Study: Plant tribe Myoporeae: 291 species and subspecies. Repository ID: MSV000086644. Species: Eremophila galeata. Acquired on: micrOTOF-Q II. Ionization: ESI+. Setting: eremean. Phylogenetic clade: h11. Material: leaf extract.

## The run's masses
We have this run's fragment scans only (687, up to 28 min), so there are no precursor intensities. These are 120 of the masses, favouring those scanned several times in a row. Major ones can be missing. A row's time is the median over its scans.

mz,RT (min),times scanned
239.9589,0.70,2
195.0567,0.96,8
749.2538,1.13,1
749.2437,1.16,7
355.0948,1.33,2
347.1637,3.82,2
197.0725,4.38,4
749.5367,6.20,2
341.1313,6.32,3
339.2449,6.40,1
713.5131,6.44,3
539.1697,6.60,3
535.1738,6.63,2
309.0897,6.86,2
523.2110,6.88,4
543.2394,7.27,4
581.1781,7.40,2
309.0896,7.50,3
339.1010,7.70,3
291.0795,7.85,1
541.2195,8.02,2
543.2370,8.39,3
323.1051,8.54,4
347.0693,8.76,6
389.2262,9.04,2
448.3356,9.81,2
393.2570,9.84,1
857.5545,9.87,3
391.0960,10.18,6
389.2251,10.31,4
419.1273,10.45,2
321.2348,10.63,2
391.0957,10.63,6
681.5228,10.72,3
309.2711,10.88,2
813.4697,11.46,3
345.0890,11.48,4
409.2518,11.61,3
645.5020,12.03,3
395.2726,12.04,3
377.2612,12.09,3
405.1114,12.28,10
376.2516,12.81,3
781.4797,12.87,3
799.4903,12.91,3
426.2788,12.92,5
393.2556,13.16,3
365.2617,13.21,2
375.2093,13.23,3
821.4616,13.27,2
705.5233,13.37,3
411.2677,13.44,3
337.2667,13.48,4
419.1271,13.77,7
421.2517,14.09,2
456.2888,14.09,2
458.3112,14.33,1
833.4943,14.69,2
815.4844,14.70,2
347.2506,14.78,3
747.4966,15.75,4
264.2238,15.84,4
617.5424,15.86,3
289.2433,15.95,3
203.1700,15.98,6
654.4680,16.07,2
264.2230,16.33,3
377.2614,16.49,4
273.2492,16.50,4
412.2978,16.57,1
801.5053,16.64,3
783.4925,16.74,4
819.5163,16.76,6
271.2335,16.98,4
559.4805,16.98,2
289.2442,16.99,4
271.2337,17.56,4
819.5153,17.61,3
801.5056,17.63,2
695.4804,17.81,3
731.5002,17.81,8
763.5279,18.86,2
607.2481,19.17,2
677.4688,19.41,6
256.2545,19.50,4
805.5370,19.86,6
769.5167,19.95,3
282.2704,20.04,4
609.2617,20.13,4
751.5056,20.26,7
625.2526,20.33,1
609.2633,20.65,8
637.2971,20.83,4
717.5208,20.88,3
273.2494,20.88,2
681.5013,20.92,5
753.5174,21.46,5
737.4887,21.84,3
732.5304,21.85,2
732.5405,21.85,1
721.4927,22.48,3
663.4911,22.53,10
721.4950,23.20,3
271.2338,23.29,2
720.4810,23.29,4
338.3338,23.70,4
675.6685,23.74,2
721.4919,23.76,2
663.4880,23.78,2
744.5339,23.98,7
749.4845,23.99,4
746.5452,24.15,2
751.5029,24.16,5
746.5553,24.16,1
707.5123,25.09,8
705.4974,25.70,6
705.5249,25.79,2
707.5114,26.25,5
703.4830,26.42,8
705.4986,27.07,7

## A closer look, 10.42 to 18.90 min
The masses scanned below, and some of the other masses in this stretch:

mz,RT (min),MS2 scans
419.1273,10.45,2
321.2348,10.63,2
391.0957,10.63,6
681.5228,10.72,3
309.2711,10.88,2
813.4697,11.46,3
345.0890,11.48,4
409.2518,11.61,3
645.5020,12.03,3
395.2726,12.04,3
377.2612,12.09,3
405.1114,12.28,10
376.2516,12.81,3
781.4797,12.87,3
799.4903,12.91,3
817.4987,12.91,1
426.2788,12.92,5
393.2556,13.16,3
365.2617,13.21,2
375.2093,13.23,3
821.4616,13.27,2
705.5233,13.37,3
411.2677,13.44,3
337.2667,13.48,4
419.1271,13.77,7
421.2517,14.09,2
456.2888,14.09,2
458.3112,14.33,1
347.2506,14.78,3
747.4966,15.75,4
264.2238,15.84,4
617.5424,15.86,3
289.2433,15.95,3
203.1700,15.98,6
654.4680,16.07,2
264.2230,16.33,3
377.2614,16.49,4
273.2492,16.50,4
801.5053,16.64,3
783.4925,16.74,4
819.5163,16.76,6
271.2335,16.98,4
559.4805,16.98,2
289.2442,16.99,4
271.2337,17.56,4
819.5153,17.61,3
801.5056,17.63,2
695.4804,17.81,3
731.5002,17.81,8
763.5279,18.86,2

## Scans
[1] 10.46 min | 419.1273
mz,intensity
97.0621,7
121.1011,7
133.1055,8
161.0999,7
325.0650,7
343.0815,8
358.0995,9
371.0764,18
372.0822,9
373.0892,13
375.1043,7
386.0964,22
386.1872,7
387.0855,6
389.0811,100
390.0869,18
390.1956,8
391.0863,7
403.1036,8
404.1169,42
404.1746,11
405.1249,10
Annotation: Reads as iron adduct ion (FeC16H29NO8+).

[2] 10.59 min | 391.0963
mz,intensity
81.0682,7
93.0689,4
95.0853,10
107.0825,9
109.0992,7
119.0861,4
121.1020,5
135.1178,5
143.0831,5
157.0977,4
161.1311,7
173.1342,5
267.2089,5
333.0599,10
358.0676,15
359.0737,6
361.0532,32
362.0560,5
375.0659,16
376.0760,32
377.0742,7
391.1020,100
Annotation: Ion C19H19O9+, likely [M+H]+ of C19H18O9; structure open.
Annotated peaks:
81.0682 C6H9+
93.0689 C7H9+
95.0853 C7H11+
109.0992 C8H13+
119.0861 C9H11+
333.0599 C16H13O8+ (loss of C3H6O)
361.0532 C17H13O9+ (loss of C2H6)
391.1020 C19H19O9+ precursor

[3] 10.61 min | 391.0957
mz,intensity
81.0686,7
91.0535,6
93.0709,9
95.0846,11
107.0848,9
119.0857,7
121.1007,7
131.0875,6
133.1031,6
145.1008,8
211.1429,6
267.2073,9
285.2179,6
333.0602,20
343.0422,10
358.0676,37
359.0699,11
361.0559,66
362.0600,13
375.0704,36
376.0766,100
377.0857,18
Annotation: Ion C19H19O9+, likely [M+H]+ of C19H18O9; structure open.
Annotated peaks:
81.0686 C6H9+
91.0535 C7H7+
93.0709 C7H9+
95.0846 C7H11+
107.0848 C8H11+
119.0857 C9H11+
145.1008 C11H13+
333.0602 C16H13O8+ (loss of C3H6O)
343.0422 C17H11O8+
361.0559 C17H13O9+ (loss of C2H6)
375.0704 C18H15O9+ (loss of CH4)
377.0857 C18H17O9+ (loss of CH2)

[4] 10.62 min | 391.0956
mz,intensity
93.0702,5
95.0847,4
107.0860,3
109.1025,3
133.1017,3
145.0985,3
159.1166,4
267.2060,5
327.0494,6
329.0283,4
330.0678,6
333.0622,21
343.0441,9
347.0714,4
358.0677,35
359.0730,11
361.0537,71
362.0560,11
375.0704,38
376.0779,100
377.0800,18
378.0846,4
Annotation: Reads as metal adduct ion.

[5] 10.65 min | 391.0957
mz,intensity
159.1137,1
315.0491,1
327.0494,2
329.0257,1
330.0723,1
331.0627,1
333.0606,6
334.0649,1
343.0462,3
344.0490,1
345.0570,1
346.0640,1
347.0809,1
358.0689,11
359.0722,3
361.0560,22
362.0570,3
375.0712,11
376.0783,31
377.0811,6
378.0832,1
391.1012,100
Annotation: Reads as metal adduct ion.

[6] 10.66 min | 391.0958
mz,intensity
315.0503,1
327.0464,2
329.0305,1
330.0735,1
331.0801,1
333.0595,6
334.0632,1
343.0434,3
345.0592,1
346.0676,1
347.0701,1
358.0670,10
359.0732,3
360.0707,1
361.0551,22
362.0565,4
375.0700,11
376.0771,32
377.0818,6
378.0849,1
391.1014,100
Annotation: Reads as metal adduct ion.

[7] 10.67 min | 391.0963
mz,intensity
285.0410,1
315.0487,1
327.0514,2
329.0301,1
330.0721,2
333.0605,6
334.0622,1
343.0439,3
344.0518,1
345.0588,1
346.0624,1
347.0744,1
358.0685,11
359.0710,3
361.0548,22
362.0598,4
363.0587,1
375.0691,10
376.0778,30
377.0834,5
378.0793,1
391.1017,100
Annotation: Reads as metal adduct ion.

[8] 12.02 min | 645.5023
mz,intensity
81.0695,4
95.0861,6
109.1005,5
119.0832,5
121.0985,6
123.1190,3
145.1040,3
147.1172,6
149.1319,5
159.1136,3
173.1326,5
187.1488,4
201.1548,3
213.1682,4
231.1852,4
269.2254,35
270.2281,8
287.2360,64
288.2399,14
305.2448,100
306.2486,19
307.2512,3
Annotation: Ion formula probably C40H69O6+.
Annotated peaks:
81.0695 C6H9+
95.0861 C7H11+
109.1005 C8H13+
147.1172 C11H15+
149.1319 C11H17+
173.1326 C13H17+
187.1488 C14H19+
269.2254 C20H29+
287.2360 C20H31O+
305.2448 C20H33O2+

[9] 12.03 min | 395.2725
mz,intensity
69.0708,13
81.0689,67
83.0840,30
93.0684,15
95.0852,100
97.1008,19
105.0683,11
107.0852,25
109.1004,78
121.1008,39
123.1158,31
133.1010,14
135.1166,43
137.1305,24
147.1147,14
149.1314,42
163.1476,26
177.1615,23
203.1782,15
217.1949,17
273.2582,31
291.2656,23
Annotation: Ion formula probably C23H39O5+.
Annotated peaks:
69.0708 C5H9+
81.0689 C6H9+
83.0840 C6H11+
93.0684 C7H9+
95.0852 C7H11+
97.1008 C7H13+
105.0683 C8H9+
107.0852 C8H11+
109.1004 C8H13+
123.1158 C9H15+
133.1010 C10H13+
135.1166 C10H15+
137.1305 C10H17+
149.1314 C11H17+
163.1476 C12H19+
177.1615 C13H21+
203.1782 C15H23+
217.1949 C16H25+
273.2582 C20H33+
291.2656 C20H35O+

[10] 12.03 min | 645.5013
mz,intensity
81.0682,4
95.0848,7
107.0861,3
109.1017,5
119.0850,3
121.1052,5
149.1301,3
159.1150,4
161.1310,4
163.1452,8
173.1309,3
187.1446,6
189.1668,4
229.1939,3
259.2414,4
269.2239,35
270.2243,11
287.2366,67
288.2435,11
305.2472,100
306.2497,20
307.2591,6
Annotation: Ion formula probably C40H69O6+.
Annotated peaks:
95.0848 C7H11+
109.1017 C8H13+
259.2414 C19H31+
269.2239 C20H29+
287.2366 C20H31O+
305.2472 C20H33O2+

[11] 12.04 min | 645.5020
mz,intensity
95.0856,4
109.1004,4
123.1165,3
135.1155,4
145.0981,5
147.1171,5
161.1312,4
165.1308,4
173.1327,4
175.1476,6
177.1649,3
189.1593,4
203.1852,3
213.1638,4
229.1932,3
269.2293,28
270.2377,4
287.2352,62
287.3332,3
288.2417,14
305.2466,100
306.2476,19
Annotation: Ion formula probably C40H69O6+.
Annotated peaks:
135.1155 C10H15+
147.1171 C11H15+
161.1312 C12H17+
173.1327 C13H17+
175.1476 C13H19+
213.1638 C16H21+
287.2352 C20H31O+
305.2466 C20H33O2+

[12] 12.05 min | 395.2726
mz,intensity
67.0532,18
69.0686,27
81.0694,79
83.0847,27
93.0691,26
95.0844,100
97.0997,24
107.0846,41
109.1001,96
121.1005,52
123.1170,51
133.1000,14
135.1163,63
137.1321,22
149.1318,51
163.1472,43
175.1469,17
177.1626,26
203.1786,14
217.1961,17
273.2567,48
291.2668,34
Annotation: Ion formula probably C23H39O5+.
Annotated peaks:
67.0532 C5H7+
69.0686 C5H9+
81.0694 C6H9+
83.0847 C6H11+
93.0691 C7H9+
95.0844 C7H11+
97.0997 C7H13+
107.0846 C8H11+
109.1001 C8H13+
123.1170 C9H15+
133.1000 C10H13+
135.1163 C10H15+
137.1321 C10H17+
149.1318 C11H17+
163.1472 C12H19+
175.1469 C13H19+
177.1626 C13H21+
203.1786 C15H23+
217.1961 C16H25+
273.2567 C20H33+
291.2668 C20H35O+

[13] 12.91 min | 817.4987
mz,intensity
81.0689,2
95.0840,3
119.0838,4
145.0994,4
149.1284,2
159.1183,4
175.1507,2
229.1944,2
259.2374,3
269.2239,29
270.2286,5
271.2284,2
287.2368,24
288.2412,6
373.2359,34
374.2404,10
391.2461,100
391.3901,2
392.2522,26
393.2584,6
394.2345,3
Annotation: Ion formula probably C46H74O10P+.
Annotated peaks:
119.0838 C9H11+
159.1183 C12H15+
269.2239 C20H29+
287.2368 C20H31O+

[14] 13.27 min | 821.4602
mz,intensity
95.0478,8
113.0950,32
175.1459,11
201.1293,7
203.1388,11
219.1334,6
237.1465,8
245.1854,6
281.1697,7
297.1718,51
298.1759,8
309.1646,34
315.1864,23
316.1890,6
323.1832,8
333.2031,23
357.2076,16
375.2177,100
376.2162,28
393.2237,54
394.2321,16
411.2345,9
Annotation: Ion formula probably C44H69O14+.
Annotated peaks:
95.0478 C6H7O+
113.0950 C7H13O+
175.1459 C13H19+
201.1293 C14H17O+
237.1465 C14H21O3+
297.1718 C16H25O5+
309.1646 C24H21+
323.1832 C18H27O5+
333.2031 C20H29O4+
375.2177 C22H31O5+

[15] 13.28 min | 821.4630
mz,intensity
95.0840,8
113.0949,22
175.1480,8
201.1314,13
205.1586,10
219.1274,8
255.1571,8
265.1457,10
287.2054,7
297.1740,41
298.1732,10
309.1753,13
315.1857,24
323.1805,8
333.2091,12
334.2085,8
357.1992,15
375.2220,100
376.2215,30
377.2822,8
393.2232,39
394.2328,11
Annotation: Ion formula probably C44H69O14+. Much of the strong signal is not assigned to this ion.

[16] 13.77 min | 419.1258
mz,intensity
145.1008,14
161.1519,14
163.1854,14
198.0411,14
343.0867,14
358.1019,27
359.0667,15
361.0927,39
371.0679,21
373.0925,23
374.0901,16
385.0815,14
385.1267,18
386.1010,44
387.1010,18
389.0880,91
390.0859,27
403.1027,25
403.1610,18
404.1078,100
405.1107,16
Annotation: Reads as iron adduct ion (FeC16H29NO8+).

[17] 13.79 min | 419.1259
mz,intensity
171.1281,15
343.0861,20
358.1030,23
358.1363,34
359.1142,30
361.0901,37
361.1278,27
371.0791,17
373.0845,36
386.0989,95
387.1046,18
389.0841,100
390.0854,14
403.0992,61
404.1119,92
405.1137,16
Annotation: Reads as iron adduct ion (FeC16H29NO8+).

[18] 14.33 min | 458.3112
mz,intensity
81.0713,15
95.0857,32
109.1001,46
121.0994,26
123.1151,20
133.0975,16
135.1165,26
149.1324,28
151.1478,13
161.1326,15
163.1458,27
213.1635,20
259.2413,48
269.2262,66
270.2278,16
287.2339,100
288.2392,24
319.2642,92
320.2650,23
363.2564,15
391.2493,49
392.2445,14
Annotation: Ion formula probably C24H44NO7+.
Annotated peaks:
81.0713 C6H9+
95.0857 C7H11+
109.1001 C8H13+
123.1151 C9H15+
135.1165 C10H15+
149.1324 C11H17+
151.1478 C11H19+
161.1326 C12H17+
213.1635 C16H21+
259.2413 C19H31+
319.2642 C21H35O2+
363.2564 C22H35O4+
391.2493 C23H35O5+
392.2445 C22H34NO5+
Structure candidates, most likely first:
CC(CCC1C(C)(O)CCC2C(C)(COC(=O)CCC(=O)O)CCCC12C)CC(=O)O as [M+NH4]+ 0.09
CC1(C)CCCC2(C)C1CCC(C)(O)C2CCOC(=O)CCC(=O)NC(CO)(CO)CO as [M+H]+ 0.04
not listed 0.87

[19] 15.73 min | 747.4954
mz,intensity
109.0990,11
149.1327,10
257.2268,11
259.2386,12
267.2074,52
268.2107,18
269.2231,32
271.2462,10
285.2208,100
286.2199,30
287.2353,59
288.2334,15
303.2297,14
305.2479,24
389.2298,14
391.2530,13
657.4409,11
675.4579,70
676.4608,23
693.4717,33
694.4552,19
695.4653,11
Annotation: Ion C43H72O8P+, likely [M+H-H2O]+ of C43H73O9P; structure open.
Annotated peaks:
149.1327 C11H17+
257.2268 C19H29+
269.2231 C20H29+
285.2208 C20H29O+
287.2353 C20H31O+
303.2297 C20H31O2+
305.2479 C20H33O2+
695.4653 C39H68O8P+ (loss of C4H4)
Structure candidates for C43H71O8P [M+H]+, most likely first:
CCC=CCC=CCC=CCC=CCC=CCCCC(=O)OC(COC(=O)CCCCCCCC=CCC=CCCCCC)COP(=O)(O)OCC 0.10
CCC=CCC=CCC=CCC=CCC=CCCCC(=O)OC(COC(=O)CCCCCCCC=CCC=CCCCCCC)COP(=O)(O)OC 0.09
not listed 0.81

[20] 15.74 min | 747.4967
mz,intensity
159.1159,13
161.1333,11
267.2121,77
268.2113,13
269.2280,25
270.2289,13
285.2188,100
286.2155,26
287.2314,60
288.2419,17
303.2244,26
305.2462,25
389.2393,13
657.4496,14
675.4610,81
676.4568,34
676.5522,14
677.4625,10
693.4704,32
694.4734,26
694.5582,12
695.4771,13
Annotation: Ion C43H72O8P+, likely [M+H-H2O]+ of C43H73O9P; structure open.
Annotated peaks:
159.1159 C12H15+
161.1333 C12H17+
267.2121 C20H27+
269.2280 C20H29+
285.2188 C20H29O+
305.2462 C20H33O2+
Structure candidates for C43H71O8P [M+H]+, most likely first:
CCC=CCC=CCC=CCC=CCC=CCCCC(=O)OC(COC(=O)CCCCCCCC=CCC=CCCCCCC)COP(=O)(O)OC 0.10
not listed 0.90

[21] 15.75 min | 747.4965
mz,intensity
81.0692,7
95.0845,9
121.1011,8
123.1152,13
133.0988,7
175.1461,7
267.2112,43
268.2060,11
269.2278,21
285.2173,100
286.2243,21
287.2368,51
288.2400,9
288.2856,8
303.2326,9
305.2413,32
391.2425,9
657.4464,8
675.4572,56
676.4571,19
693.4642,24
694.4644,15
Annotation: Ion formula probably C43H72O8P+. A better scan would help confirm this.
Annotated peaks:
81.0692 C6H9+
95.0845 C7H11+
123.1152 C9H15+
175.1461 C13H19+
269.2278 C20H29+
287.2368 C20H31O+
303.2326 C20H31O2+
693.4642 C43H66O5P+ (loss of 3 H2O)

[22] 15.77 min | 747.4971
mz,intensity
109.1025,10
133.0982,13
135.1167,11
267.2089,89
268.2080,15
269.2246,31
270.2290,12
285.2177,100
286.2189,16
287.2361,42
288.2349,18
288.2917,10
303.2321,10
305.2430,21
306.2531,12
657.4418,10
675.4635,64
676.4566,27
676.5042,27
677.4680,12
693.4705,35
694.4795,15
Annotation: Ion C43H72O8P+, likely [M+H-H2O]+ of C43H73O9P; structure open.
Annotated peaks:
109.1025 C8H13+
135.1167 C10H15+
269.2246 C20H29+
285.2177 C20H29O+
287.2361 C20H31O+
303.2321 C20H31O2+
Structure candidates for C43H71O8P [M+H]+, most likely first:
CCC=CCC=CCC=CCC=CCC=CCCCC(=O)OC(COC(=O)CCCCCCCC=CCC=CCCCCCC)COP(=O)(O)OC 0.14
CCC=CCC=CCC=CCC=CCC=CCCCC(=O)OC(COC(=O)CCCCCCCC=CCC=CCCCCC)COP(=O)(O)OCC 0.10
not listed 0.76

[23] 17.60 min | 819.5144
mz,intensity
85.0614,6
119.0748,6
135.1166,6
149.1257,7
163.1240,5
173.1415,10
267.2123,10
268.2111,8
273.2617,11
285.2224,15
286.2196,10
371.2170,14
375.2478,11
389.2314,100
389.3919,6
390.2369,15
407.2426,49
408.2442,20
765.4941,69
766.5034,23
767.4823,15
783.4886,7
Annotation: Ion formula probably C46H76O10P+.
Annotated peaks:
135.1166 C10H15+
267.2123 C20H27+
285.2224 C20H29O+
407.2426 C23H35O6+
767.4823 C42H72O10P+ (loss of C4H4)
783.4886 C46H72O8P+ (loss of 2 H2O)

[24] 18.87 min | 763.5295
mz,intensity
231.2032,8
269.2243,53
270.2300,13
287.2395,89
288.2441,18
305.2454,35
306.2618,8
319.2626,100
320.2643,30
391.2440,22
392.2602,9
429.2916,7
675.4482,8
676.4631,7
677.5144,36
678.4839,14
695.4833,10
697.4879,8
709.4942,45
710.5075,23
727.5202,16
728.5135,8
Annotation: Ion formula probably C44H76O8P+.
Annotated peaks:
269.2243 C20H29+
287.2395 C20H31O+
305.2454 C20H33O2+
319.2626 C21H35O2+
675.4482 C43H64O4P+
709.4942 C44H70O5P+ (loss of 3 H2O)

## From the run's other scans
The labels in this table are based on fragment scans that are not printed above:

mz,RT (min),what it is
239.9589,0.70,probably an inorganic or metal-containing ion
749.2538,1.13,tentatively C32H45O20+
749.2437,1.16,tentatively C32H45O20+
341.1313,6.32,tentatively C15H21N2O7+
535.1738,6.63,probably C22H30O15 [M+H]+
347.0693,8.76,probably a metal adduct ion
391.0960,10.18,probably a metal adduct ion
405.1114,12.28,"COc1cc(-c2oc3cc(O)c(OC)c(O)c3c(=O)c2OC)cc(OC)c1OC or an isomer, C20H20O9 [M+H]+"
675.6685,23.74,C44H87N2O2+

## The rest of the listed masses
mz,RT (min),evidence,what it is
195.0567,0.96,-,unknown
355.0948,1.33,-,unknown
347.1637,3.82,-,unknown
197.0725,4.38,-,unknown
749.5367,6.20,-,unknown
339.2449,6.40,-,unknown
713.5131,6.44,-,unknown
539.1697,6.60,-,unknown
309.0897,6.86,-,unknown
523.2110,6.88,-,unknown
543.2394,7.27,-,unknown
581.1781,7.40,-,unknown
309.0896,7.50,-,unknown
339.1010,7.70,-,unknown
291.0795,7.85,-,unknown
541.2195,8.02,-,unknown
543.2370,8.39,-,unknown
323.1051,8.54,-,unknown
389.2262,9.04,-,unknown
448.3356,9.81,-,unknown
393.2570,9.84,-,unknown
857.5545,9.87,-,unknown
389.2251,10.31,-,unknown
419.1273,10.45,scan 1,probably an iron adduct ion
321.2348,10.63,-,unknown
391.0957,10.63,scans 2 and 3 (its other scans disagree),probably C19H18O9 [M+H]+
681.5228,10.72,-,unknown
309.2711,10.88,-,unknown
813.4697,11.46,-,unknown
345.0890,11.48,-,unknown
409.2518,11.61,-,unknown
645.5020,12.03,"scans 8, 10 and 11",tentatively C40H69O6+
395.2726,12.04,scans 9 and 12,tentatively C23H39O5+
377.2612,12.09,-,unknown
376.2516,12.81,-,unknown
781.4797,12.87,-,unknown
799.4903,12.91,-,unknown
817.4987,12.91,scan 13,tentatively C46H74O10P+
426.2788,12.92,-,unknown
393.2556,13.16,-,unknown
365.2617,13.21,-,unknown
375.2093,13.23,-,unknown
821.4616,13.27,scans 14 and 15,tentatively C44H69O14+
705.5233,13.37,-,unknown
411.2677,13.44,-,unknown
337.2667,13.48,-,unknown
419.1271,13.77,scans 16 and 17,probably an iron adduct ion
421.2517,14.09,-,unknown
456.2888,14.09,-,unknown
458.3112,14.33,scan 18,tentatively C24H44NO7+
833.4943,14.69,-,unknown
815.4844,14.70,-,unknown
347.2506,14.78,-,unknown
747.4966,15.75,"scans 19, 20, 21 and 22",probably C43H73O9P [M+H-H2O]+
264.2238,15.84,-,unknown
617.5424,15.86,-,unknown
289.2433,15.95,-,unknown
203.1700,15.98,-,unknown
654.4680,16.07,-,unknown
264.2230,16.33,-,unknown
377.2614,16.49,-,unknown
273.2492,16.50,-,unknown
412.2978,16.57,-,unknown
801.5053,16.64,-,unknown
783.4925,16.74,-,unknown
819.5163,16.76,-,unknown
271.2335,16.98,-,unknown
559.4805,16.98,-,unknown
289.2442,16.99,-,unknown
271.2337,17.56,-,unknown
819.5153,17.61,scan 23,tentatively C46H76O10P+
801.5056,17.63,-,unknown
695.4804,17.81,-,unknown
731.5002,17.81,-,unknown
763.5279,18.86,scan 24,tentatively C44H76O8P+
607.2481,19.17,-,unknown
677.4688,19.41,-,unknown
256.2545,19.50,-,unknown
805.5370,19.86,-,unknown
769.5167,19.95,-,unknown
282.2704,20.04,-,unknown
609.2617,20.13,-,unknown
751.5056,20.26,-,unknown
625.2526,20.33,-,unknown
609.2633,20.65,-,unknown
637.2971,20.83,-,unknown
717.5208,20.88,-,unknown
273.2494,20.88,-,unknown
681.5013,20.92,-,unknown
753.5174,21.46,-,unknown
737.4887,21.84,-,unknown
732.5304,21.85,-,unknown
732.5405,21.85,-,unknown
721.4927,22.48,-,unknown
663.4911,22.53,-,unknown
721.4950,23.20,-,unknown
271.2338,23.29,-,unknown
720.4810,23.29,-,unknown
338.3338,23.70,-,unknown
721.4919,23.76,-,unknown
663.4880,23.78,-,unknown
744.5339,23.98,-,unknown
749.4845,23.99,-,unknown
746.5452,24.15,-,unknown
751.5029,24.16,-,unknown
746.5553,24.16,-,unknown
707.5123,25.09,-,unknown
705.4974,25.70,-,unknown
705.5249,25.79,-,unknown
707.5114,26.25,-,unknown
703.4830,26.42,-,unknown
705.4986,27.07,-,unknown